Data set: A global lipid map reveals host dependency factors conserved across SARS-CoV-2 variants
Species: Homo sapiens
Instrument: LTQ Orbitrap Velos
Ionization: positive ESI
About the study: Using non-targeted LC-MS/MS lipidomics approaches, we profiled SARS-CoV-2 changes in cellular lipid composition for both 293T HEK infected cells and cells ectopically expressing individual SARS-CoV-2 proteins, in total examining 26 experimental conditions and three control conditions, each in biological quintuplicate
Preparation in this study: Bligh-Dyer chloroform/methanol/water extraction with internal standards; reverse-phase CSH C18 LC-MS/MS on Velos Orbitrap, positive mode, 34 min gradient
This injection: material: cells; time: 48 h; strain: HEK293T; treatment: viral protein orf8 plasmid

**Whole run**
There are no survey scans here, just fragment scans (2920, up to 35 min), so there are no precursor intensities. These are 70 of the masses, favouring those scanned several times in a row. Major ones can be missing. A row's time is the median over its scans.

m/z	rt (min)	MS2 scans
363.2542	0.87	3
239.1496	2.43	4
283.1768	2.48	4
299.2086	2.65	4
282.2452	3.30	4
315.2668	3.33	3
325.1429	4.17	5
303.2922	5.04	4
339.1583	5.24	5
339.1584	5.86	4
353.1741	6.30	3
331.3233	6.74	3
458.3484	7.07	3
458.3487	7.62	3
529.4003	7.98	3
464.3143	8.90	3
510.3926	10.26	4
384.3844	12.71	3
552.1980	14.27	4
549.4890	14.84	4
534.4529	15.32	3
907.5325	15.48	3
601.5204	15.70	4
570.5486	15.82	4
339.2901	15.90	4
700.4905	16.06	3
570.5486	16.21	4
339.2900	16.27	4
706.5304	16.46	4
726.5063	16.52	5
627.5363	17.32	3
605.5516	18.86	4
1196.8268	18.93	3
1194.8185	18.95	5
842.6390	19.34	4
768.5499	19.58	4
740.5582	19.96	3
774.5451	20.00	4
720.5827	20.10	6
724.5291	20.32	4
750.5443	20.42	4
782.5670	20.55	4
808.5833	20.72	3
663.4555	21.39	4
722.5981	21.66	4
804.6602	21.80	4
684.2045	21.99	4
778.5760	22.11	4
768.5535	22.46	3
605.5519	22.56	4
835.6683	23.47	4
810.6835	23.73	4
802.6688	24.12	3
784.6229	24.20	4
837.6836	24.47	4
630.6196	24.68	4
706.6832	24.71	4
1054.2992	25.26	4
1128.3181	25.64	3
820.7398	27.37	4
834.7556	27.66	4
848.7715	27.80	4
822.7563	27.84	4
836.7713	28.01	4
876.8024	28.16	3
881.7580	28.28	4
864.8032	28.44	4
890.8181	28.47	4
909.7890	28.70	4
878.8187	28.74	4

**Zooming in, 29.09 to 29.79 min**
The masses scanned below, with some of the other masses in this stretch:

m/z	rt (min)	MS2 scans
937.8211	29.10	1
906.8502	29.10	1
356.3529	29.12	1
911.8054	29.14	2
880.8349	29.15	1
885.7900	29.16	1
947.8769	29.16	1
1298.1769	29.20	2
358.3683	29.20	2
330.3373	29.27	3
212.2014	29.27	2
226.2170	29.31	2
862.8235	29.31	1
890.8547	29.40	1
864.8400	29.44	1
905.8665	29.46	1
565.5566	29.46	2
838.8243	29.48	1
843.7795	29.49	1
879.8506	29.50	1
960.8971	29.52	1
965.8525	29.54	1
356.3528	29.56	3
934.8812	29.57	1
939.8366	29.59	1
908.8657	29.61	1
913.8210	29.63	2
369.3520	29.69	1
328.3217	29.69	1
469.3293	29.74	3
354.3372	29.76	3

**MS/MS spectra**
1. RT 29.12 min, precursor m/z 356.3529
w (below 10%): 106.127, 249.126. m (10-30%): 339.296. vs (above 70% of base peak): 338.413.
Ion formula C22H46NO2+; adduct and structure open. Much of the strong signal is not assigned to this ion.

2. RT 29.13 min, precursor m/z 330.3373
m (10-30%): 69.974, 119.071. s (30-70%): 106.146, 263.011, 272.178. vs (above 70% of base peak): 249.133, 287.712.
Tentative composition C20H44NO2+. Much of the strong signal is not assigned to this ion.

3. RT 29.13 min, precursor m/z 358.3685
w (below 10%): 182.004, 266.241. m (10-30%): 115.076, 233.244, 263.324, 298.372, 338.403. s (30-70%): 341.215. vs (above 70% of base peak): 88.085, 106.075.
Tentative composition C22H48NO2+.

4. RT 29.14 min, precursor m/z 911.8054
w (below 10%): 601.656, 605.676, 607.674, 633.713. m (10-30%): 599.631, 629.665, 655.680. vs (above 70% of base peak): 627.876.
Ion formula C57H108NaO6+; adduct and structure open. This scan alone may not settle the call. Much of the strong signal is not assigned to this ion.

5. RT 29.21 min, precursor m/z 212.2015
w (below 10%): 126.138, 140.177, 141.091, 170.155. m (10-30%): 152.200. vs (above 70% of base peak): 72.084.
Tentative composition C13H26NO+. Much of the strong signal is not assigned to this ion.

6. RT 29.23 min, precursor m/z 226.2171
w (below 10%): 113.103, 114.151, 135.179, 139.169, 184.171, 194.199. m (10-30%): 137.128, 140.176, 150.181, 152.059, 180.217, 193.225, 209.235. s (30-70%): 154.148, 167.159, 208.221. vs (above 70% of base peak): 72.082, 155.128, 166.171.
Tentative composition C14H28NO+. This scan alone may not settle the call. Much of the strong signal is not assigned to this ion.

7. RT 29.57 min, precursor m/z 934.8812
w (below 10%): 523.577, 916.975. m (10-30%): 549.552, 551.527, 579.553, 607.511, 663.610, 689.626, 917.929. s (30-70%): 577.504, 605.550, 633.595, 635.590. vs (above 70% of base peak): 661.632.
Ion formula C59H116NO6+; adduct and structure open.

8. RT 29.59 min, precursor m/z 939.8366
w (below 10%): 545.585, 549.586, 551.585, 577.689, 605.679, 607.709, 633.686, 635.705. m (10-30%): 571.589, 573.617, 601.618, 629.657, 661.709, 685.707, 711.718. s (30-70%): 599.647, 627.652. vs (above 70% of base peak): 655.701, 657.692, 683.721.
Tentative composition C61H111O6+. This scan alone may not settle the call.

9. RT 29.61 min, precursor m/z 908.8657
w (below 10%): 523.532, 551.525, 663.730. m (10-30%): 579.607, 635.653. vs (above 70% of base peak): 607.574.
Ion formula C57H114NO6+; adduct and structure open.

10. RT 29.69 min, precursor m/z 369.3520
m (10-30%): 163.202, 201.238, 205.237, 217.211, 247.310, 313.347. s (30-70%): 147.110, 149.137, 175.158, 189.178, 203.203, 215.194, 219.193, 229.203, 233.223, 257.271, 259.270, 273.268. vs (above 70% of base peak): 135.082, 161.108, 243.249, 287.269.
Ion formula C27H45+; adduct and structure open. This scan alone may not settle the call. Much of the strong signal is not assigned to this ion.

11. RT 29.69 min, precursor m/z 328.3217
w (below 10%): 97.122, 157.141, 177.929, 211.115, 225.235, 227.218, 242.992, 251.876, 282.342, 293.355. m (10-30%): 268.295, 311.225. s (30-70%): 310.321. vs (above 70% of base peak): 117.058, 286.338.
Ion formula C20H42NO2+; adduct and structure open. Much of the strong signal is not assigned to this ion.

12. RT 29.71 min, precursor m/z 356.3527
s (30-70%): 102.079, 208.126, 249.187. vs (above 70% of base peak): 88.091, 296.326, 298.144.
Tentative composition C22H46NO2+. Much of the strong signal is not assigned to this ion.

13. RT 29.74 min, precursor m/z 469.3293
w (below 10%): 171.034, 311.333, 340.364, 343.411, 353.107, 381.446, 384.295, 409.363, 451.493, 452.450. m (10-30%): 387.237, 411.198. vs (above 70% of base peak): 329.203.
Tentative composition C28H46NaO4+. This scan alone may not settle the call. Much of the strong signal is not assigned to this ion.

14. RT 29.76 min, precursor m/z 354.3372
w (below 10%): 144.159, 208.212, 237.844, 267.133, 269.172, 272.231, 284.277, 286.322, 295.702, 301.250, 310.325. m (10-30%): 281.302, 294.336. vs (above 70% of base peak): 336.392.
Tentative composition C22H44NO2+. Much of the strong signal is not assigned to this ion.

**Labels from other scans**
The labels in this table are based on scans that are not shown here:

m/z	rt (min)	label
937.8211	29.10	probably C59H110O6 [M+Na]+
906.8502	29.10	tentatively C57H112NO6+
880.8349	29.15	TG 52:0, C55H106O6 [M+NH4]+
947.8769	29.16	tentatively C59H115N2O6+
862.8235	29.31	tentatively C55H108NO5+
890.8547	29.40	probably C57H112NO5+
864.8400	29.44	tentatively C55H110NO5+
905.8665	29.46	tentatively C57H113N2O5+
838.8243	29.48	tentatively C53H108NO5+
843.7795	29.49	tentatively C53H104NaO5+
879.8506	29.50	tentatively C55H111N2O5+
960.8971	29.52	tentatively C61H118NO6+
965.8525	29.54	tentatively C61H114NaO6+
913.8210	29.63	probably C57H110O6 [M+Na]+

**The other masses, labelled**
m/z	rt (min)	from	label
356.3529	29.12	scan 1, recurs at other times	probably C22H46NO2+ (the spectrum may be mixed) (perhaps background, or a peak's tail)
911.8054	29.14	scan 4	probably C57H108NaO6+ (the spectrum may be mixed)
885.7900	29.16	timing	probably [M+Na]+ of the molecule that gives 880.8349 (TG 52:0)
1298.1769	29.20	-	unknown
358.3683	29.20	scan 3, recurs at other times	tentatively C22H48NO2+ (perhaps background, or a peak's tail)
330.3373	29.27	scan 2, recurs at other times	tentatively C20H44NO2+ (the spectrum may be mixed) (perhaps background, or a peak's tail)
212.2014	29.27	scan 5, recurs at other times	tentatively C13H26NO+ (the spectrum may be mixed) (perhaps background, or a peak's tail)
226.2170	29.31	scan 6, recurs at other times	tentatively C14H28NO+ (the spectrum may be mixed) (perhaps background, or a peak's tail)
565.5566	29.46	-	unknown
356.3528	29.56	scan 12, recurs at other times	tentatively C22H46NO2+ (the spectrum may be mixed) (perhaps background, or a peak's tail)
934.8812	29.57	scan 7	probably C59H116NO6+
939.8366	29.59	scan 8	tentatively C61H111O6+
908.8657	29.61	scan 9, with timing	probably [M+NH4]+ of the molecule that gives 913.8210 (C57H110O6)
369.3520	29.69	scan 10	probably C27H45+ (the spectrum may be mixed)
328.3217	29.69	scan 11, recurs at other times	probably C20H42NO2+ (the spectrum may be mixed) (perhaps background, or a peak's tail)
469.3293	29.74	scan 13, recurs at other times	tentatively C28H46NaO4+ (the spectrum may be mixed) (perhaps background, or a peak's tail)
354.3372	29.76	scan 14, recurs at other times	tentatively C22H44NO2+ (the spectrum may be mixed) (perhaps background, or a peak's tail)

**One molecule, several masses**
- At 29.15 min, 2 masses probably come from one molecule, TG 52:0 (C55H106O6): 880.8349 [M+NH4]+ and 885.7900 [M+Na]+.
- At 29.63 min, 2 masses probably come from one molecule, C57H110O6: 913.8210 [M+Na]+ and 908.8657 [M+NH4]+.